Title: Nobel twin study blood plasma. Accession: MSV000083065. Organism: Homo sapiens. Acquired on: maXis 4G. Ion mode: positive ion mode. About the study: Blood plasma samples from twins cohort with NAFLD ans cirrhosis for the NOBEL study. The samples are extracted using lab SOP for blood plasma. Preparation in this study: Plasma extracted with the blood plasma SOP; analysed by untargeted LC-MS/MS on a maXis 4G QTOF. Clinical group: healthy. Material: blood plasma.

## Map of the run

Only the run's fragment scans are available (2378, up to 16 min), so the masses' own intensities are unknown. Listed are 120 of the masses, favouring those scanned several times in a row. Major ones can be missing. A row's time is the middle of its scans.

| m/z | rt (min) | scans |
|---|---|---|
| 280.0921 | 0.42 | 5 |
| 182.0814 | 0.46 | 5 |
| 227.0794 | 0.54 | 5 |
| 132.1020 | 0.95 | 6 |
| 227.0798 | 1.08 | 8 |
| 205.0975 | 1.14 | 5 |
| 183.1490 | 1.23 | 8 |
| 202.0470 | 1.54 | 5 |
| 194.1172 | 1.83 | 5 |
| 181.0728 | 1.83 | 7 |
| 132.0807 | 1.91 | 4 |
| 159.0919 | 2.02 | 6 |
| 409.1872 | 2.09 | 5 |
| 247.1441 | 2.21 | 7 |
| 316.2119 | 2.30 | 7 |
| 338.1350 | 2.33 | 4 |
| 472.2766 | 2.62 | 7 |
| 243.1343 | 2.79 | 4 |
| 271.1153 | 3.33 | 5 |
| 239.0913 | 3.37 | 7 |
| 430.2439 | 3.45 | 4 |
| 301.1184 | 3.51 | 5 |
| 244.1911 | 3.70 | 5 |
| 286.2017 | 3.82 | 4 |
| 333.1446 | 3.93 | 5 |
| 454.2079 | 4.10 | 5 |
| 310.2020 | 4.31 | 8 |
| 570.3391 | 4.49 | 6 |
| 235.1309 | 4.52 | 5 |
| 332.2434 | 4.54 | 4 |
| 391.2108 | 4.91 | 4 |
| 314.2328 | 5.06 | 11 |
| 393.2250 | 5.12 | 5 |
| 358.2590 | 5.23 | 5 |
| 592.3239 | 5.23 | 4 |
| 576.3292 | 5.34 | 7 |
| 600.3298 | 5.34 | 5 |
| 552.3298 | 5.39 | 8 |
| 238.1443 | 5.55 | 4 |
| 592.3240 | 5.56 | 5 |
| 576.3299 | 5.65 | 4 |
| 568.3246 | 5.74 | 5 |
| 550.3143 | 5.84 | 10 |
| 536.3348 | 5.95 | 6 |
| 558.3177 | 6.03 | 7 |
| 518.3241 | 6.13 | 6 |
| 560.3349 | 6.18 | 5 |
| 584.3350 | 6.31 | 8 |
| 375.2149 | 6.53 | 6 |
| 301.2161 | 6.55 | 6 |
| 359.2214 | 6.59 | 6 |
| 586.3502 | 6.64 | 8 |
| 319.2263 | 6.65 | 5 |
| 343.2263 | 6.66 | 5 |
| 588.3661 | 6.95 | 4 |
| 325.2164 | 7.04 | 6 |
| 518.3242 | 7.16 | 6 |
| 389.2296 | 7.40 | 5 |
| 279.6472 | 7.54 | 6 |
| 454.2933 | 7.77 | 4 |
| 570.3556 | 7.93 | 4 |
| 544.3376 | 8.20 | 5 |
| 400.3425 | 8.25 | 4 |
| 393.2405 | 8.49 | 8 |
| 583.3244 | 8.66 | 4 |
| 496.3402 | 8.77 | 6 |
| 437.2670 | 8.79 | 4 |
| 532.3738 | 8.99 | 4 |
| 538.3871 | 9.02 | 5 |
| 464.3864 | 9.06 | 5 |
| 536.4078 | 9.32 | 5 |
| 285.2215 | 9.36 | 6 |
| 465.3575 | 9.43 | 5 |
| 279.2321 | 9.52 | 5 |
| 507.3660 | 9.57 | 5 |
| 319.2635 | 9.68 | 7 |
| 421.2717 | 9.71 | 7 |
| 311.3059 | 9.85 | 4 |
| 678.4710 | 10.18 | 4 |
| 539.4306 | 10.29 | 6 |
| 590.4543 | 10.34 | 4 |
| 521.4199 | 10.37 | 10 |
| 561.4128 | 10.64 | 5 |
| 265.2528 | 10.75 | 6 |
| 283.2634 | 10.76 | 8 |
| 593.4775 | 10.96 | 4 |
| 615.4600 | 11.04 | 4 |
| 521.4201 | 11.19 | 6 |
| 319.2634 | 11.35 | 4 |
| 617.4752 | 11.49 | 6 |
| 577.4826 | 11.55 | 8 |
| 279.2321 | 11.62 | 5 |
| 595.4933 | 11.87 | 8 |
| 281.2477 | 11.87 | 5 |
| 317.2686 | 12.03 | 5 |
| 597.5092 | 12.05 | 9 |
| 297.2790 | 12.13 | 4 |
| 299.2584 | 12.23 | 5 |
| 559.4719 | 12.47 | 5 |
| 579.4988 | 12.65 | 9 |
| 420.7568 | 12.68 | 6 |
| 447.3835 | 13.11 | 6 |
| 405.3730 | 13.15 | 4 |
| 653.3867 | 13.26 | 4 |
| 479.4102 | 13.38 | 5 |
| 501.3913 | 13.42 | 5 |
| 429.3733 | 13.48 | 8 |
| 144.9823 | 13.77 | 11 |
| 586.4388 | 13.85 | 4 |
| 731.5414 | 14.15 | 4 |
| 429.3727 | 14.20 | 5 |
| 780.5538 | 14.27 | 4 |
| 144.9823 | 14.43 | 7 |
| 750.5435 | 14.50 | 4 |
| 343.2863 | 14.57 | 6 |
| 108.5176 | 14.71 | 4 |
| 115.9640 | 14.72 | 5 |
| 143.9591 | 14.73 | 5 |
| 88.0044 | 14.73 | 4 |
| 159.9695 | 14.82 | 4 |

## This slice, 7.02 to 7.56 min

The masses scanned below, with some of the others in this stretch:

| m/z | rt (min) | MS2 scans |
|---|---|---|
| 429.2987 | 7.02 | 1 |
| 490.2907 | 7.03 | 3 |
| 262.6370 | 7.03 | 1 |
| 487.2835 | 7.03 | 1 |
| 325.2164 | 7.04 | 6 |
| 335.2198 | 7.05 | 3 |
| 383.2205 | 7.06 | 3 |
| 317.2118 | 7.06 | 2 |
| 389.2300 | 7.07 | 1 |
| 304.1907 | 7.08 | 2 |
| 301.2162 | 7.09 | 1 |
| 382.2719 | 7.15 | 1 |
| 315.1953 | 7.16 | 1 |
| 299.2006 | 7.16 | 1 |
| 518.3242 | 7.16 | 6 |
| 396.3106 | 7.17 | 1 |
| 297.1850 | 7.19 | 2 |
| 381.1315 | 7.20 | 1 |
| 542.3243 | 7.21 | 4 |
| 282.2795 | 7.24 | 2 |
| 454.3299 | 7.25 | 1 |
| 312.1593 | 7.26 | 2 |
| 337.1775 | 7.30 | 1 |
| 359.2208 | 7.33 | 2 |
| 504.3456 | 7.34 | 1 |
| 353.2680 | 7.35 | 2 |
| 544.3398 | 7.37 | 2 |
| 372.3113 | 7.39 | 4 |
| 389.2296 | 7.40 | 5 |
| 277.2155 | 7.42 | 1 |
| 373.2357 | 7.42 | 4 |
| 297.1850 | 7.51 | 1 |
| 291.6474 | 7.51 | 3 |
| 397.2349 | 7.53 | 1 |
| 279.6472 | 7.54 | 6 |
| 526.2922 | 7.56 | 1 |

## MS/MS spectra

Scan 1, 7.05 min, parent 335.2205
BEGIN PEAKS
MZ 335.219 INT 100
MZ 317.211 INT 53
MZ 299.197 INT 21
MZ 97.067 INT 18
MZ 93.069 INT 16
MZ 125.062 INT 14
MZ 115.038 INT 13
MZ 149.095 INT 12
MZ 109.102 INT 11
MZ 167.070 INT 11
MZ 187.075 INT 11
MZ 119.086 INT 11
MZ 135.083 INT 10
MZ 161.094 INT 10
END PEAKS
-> No formula scored well. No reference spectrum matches.

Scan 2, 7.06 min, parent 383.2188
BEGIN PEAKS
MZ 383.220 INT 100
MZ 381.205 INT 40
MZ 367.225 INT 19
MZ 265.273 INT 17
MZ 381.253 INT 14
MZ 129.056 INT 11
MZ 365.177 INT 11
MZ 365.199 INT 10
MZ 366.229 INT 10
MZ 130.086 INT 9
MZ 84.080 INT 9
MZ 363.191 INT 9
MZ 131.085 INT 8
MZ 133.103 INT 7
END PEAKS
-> No formula scored well. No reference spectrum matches.

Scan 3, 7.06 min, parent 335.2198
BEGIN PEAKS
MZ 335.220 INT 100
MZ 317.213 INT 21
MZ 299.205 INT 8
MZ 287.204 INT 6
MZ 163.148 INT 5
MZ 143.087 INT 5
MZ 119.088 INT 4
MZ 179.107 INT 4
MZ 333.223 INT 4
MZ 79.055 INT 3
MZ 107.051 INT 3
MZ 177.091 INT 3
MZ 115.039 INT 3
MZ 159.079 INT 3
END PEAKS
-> Tentative composition C18H32NaO4+. This scan alone may not settle the call.

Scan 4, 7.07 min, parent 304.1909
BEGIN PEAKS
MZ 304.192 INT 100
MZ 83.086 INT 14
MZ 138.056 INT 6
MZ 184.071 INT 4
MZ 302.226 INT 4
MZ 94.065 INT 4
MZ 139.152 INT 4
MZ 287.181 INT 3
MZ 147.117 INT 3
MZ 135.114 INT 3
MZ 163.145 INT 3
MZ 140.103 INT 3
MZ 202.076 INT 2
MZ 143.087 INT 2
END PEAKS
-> By mass alone: 147.117 C11H15+. No formula scored well. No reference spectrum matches.

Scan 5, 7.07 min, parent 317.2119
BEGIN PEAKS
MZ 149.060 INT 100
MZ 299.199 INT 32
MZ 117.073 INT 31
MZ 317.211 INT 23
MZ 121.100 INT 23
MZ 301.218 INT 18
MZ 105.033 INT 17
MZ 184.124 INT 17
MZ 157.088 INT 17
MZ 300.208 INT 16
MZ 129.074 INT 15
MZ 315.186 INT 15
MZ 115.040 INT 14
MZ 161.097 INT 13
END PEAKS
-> Tentative composition C20H29O3+.

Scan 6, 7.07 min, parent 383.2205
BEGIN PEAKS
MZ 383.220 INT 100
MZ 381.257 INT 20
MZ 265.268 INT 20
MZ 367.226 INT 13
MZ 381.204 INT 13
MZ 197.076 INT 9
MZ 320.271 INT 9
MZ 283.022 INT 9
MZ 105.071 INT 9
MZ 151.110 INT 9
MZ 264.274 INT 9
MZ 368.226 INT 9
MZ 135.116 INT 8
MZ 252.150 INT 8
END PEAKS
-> Tentative composition C22H32NaO4+. This scan alone may not settle the call.

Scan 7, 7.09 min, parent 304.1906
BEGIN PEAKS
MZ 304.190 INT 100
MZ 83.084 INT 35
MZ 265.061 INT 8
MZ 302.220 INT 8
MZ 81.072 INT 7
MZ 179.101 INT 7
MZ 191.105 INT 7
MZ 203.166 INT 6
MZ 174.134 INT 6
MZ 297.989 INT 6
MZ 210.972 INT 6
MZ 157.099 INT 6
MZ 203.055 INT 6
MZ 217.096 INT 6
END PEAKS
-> Tentative composition C18H26NO3+.

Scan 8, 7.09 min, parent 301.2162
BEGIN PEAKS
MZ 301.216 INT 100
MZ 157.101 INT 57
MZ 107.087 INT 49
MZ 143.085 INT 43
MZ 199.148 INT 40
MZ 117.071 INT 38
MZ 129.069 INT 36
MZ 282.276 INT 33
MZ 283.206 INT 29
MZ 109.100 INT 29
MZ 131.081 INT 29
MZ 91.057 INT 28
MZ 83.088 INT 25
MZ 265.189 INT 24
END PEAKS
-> The ion is C20H29O2+.

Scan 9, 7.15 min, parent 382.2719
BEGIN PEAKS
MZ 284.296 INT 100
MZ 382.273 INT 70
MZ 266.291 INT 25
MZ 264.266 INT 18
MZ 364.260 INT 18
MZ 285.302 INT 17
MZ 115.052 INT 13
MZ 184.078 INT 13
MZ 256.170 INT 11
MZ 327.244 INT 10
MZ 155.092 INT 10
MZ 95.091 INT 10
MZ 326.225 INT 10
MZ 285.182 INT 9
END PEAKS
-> The ion is C18H41NO5P+.

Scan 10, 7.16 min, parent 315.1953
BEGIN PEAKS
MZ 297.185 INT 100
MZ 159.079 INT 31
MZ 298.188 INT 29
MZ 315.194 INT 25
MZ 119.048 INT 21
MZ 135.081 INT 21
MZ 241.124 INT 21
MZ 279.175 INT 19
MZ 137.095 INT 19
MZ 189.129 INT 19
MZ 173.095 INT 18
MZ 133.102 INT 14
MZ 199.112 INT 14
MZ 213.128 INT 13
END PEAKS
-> [M+H]+ of C20H26O3; best candidate, uncertain: 4-Oxoretinoic acid, CC(C=CC1=C(C)C(=O)CCC1(C)C)=CC=CC(C)=CC(=O)O.

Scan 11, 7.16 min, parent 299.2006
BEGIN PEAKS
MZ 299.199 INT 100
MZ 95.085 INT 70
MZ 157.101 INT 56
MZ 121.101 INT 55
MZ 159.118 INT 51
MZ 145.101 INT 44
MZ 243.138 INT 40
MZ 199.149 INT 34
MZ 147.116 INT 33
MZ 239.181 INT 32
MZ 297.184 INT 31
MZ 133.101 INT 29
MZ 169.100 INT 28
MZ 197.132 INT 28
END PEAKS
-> Losses from the precursor: C4H8 to 243.138. By mass alone: 157.101 C12H13+, 147.116 C11H15+, 145.101 C11H13+, 133.101 C10H13+, 121.101 C9H13+. No formula scored well. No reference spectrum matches.

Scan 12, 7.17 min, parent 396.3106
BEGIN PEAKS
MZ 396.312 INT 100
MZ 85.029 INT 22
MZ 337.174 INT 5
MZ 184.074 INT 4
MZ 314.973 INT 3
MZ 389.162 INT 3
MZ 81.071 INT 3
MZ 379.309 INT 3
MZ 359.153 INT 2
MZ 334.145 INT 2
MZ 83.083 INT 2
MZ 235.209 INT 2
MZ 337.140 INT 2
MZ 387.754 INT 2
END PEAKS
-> Tentative composition C23H42NO4+. Estimated probability 0.88. Likely class: Fatty Acyls.
Peaks:
  85.029 = C4H5O2+
  379.309 = C23H41NO3+•
  396.312 = C23H42NO4+ (precursor)

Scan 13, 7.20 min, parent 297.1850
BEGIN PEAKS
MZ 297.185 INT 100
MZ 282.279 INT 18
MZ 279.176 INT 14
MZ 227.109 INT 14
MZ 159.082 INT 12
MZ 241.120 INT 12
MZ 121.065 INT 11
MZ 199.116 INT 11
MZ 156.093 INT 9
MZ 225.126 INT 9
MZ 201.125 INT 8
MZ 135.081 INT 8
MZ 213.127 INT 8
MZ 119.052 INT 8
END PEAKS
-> Elutes with scan 10, and together they fit one molecule, C20H26O3, as [M+H]+ there and [M+H-H2O]+ here. So this ion is probably C20H25O2+.

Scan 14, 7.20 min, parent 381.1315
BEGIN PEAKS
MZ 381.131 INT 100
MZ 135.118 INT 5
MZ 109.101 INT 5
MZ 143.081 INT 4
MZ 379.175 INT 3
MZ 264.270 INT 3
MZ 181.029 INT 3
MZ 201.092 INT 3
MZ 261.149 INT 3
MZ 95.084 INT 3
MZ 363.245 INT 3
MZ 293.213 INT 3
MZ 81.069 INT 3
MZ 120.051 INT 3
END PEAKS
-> Tentative composition C20H22NaO6+. This scan alone may not settle the call.

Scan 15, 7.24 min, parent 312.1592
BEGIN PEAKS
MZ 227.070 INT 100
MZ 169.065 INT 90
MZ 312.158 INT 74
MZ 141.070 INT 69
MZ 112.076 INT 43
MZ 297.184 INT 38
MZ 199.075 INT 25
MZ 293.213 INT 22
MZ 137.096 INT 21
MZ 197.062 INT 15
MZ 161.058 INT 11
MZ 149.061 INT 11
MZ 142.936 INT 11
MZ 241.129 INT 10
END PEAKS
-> [M+H]+ of C19H21NO3; a weak lead is Piperettine, O=C(C=CC=CC=Cc1ccc2c(c1)OCO2)N1CCCCC1 or something close to it. Estimated probability 0.52. Likely class: Benzodioxoles.
Peaks:
  112.076 = C6H10NO+
  137.096 = C9H13O+
  141.070 = C11H9+
  149.061 = C9H9O2+
  169.065 = C12H9O+
  199.075 = C13H11O2+
  227.070 = C14H11O3+
  312.158 = C19H22NO3+ (precursor)
Possible structures for C19H21NO3 [M+H]+ (probability):
  Piperettine, O=C(C=CC=CC=Cc1ccc2c(c1)OCO2)N1CCCCC1 0.45
  other 0.55

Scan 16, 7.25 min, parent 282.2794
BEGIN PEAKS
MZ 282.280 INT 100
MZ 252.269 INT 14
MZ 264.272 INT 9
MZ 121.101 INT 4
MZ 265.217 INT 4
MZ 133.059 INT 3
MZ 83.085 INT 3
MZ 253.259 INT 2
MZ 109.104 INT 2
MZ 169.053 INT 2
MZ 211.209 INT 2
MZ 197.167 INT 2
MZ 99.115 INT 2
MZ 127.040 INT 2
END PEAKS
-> The ion is C18H36NO+.

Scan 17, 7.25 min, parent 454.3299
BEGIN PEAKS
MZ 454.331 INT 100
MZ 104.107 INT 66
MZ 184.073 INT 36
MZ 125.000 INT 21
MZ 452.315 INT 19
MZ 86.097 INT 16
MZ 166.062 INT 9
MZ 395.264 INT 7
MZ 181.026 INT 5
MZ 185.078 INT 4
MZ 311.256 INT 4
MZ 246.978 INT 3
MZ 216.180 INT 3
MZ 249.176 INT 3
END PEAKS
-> Probably LPC O-14:0, C22H48NO6P, as [M+H]+. Estimated probability 0.76.
Peaks:
  86.097 = C5H12N+
  104.107 = C5H14NO+
  125.000 = C2H6O4P+
  166.062 = C9H10O3+•
  181.026 = C5H10O5P+
  184.073 = C5H15NO4P+
  454.331 = C22H49NO6P+ (precursor)

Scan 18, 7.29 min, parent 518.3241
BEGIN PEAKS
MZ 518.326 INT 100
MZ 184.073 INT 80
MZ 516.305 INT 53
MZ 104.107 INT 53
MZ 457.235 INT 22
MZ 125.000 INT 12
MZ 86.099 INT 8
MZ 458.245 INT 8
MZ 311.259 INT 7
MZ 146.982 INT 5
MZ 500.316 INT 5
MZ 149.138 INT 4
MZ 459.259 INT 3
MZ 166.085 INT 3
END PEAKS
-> Ion C26H49NO7P+, likely [M+H]+ of C26H48NO7P; structure open. Estimated probability 0.79. Likely class: Glycerophospholipids.
Peaks:
  104.107 = C5H14NO+
  125.000 = C2H6O4P+
  184.073 = C5H15NO4P+
  311.259 = C19H35O3+
  518.326 = C26H49NO7P+ (precursor)

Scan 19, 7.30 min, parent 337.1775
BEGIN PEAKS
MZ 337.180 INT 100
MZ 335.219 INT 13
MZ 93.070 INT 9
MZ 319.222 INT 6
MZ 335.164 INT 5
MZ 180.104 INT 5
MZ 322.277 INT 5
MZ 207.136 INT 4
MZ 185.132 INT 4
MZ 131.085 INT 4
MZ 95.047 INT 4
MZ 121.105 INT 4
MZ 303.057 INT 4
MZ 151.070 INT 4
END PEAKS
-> By mass alone: 93.070 C7H9+. No formula scored well. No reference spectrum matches.

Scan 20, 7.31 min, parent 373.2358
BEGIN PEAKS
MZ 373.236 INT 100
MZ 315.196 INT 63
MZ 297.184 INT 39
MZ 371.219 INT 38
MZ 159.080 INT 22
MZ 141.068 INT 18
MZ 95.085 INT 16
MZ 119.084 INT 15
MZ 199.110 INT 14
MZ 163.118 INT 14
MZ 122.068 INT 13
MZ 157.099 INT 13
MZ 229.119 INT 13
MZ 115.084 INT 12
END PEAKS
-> Tentative composition C21H34NaO4+. This scan alone may not settle the call.

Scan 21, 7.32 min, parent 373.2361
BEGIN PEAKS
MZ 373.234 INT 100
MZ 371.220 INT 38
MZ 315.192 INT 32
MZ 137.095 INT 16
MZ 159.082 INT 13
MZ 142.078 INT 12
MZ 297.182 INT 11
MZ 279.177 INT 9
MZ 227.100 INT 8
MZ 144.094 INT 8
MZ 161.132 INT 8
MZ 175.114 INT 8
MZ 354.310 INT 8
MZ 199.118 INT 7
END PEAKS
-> Tentative composition C21H34NaO4+. This scan alone may not settle the call.

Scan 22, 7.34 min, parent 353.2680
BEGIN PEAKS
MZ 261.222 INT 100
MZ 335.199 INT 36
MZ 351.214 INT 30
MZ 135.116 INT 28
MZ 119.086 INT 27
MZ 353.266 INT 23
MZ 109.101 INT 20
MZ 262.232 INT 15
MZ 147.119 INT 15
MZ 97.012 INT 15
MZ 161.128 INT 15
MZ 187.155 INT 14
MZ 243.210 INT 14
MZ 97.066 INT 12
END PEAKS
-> Tentative composition C21H37O4+. Estimated probability 0.72.
Peaks:
  97.066 = C6H9O+
  109.101 = C8H13+
  119.086 = C9H11+
  135.116 = C10H15+
  243.210 = C18H27+
  261.222 = C18H29O+
  353.266 = C21H37O4+ (precursor)

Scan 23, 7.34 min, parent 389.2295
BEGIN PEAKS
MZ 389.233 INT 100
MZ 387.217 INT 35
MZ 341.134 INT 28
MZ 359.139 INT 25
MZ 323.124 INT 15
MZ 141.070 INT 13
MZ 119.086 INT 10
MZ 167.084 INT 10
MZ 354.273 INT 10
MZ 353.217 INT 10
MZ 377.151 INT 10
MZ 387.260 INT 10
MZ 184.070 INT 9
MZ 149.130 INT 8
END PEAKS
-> By mass alone: 141.070 C11H9+, 119.086 C9H11+. No formula scored well. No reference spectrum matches.

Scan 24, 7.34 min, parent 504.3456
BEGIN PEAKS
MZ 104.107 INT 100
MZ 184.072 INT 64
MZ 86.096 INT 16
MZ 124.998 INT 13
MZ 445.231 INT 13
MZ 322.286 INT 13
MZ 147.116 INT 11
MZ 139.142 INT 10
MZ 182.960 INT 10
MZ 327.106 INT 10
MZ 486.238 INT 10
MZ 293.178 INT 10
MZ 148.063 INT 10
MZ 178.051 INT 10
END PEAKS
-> By mass alone: 104.107 C5H14NO+, 86.096 C5H12N+. No formula scored well. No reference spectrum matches.

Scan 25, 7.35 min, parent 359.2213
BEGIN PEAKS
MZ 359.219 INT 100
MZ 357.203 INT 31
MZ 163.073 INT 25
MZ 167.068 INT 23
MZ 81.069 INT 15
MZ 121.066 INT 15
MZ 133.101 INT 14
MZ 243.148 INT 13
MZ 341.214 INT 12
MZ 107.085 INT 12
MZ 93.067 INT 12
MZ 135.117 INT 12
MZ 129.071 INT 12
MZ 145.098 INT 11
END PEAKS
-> By mass alone: 135.117 C10H15+, 133.101 C10H13+. No formula scored well. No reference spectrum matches.

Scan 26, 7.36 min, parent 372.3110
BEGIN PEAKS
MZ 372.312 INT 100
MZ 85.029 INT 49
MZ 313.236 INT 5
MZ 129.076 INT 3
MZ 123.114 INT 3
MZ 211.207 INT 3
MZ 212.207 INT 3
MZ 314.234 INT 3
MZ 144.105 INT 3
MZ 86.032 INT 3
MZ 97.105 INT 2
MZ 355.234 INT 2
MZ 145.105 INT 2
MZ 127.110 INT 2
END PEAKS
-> The ion is C21H42NO4+. Estimated probability 0.99. Likely class: Fatty Acyls.
Peaks:
  85.029 = C4H5O2+
  211.207 = C14H27O+
  314.234 = C17H32NO4+
  372.312 = C21H42NO4+ (precursor)

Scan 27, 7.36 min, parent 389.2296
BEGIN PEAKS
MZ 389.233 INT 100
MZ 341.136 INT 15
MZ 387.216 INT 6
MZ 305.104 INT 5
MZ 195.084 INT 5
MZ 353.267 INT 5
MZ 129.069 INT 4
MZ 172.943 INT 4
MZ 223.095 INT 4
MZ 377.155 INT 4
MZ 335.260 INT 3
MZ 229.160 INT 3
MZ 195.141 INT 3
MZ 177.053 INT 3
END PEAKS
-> By mass alone: 129.069 C10H9+. No formula scored well. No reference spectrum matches.

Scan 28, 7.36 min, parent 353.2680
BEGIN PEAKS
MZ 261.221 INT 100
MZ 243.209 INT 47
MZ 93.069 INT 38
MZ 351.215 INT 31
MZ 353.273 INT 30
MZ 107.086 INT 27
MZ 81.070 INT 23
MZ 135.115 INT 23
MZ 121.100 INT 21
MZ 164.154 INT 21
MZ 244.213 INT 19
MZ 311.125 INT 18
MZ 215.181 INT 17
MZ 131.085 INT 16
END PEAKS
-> Tentative composition C21H37O4+.

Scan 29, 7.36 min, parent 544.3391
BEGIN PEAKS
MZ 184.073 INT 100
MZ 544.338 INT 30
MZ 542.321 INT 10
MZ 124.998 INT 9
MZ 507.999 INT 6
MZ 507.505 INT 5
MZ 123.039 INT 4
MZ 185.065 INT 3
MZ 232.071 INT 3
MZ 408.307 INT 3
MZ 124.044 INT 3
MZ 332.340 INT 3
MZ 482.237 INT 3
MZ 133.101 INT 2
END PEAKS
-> A weak lead: LPC 20:4, C28H50NO7P, [M+H]+. Estimated probability 0.58.
Peaks:
  184.073 = C5H15NO4P+
  544.338 = C28H51NO7P+ (precursor)

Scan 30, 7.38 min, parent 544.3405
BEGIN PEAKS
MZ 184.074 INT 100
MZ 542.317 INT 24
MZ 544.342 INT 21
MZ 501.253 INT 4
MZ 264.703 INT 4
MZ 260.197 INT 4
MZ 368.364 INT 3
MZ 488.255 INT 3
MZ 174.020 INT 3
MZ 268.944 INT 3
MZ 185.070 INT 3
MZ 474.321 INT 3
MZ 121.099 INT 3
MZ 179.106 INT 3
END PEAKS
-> Ion C28H51NO7P+, likely [M+H]+ of C28H50NO7P; structure open. Estimated probability 0.86. Likely class: Glycerophospholipids.
Peaks:
  184.074 = C5H15NO4P+
  544.342 = C28H51NO7P+ (precursor)

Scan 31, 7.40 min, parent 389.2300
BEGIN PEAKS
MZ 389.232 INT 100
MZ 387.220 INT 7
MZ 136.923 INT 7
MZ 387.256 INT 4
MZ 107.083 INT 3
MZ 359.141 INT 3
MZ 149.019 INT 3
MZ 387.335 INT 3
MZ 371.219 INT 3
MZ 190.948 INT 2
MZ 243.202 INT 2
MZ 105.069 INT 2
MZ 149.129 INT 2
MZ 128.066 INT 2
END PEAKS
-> Losses from the precursor: H2O to 371.219. By mass alone: 149.129 C6H17N2O2+. No formula scored well. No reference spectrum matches.

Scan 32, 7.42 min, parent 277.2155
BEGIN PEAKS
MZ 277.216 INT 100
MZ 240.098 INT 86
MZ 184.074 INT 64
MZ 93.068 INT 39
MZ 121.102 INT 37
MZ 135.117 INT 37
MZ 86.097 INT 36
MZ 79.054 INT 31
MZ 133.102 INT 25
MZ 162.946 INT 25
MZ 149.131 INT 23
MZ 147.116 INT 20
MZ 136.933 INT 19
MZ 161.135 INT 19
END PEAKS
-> By mass alone: 135.117 C10H15+, 86.097 C5H12N+. No formula scored well. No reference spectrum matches.

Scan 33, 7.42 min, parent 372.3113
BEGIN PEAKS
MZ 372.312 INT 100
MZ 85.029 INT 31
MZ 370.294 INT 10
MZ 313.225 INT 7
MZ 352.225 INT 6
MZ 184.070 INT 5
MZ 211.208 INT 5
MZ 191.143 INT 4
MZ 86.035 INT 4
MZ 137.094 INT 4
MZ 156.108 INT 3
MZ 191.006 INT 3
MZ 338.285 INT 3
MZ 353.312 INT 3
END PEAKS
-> Tentative composition C21H42NO4+.

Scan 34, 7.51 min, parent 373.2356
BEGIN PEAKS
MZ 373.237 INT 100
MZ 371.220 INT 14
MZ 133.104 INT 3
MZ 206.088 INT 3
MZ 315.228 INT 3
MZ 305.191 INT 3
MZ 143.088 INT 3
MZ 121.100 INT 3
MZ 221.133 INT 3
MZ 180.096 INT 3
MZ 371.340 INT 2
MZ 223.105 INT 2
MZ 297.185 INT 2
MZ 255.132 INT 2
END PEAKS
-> Tentative composition C21H34NaO4+.

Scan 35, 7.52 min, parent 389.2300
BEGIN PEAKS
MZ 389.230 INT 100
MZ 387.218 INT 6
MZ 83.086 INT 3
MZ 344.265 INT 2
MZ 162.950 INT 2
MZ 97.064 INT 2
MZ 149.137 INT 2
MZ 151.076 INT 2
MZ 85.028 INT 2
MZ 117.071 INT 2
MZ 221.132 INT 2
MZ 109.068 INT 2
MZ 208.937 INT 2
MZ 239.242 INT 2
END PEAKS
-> Tentative composition C21H34NaO5+. This scan alone may not settle the call.

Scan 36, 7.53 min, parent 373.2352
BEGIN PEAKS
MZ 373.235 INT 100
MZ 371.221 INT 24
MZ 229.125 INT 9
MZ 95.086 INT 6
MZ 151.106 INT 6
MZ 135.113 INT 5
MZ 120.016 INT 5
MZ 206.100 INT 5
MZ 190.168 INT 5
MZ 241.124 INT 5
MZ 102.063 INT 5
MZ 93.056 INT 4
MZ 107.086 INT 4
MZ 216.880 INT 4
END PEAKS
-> Tentative composition C21H34NaO4+.

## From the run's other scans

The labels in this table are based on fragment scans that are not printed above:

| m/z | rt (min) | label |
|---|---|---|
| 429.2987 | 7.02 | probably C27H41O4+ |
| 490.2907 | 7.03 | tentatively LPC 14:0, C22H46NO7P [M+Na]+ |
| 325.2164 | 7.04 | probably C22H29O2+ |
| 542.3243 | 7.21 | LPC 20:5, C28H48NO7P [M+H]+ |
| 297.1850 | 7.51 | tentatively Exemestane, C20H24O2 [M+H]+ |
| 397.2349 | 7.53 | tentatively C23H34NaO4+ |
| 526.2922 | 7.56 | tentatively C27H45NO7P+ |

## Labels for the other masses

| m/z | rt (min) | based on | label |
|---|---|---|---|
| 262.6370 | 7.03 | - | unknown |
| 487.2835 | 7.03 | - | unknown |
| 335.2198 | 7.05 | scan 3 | tentatively C18H32NaO4+ |
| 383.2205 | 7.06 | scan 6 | tentatively C22H32NaO4+ |
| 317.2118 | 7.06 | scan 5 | tentatively C20H29O3+ |
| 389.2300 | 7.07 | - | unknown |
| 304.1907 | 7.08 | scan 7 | tentatively C18H26NO3+ |
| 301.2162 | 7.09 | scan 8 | probably C20H29O2+ |
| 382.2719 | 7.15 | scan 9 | probably C18H41NO5P+ |
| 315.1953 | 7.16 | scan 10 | tentatively 4-Oxoretinoic acid, C20H26O3 [M+H]+ |
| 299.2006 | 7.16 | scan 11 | unknown |
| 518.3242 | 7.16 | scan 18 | probably C26H48NO7P [M+H]+ |
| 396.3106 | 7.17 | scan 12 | tentatively C23H42NO4+ |
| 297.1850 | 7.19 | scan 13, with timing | probably [M+H-H2O]+ of the molecule that gives 315.1953 (tentatively 4-Oxoretinoic acid) |
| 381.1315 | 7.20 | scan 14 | tentatively C20H22NaO6+ |
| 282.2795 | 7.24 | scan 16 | probably C18H36NO+ |
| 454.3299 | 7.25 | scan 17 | likely LPC O-14:0, C22H48NO6P [M+H]+ |
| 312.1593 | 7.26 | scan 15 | tentatively Piperettine or an isomer, C19H21NO3 [M+H]+ |
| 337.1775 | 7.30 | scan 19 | unknown |
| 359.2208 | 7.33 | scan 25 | unknown |
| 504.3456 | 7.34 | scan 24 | unknown |
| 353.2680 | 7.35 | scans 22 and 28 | tentatively C21H37O4+ |
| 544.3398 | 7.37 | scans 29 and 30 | tentatively LPC 20:4, C28H50NO7P [M+H]+ |
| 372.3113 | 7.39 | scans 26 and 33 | C21H42NO4+ |
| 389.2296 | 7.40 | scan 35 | tentatively C21H34NaO5+ |
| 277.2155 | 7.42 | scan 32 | unknown |
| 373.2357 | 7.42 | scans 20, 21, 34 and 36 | tentatively C21H34NaO4+ |
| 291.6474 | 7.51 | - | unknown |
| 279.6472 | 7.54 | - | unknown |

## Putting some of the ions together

- At 7.16 min, 2 masses probably come from one molecule, tentatively 4-Oxoretinoic acid (C20H26O3): 315.1953 [M+H]+ and 297.1850 [M+H-H2O]+.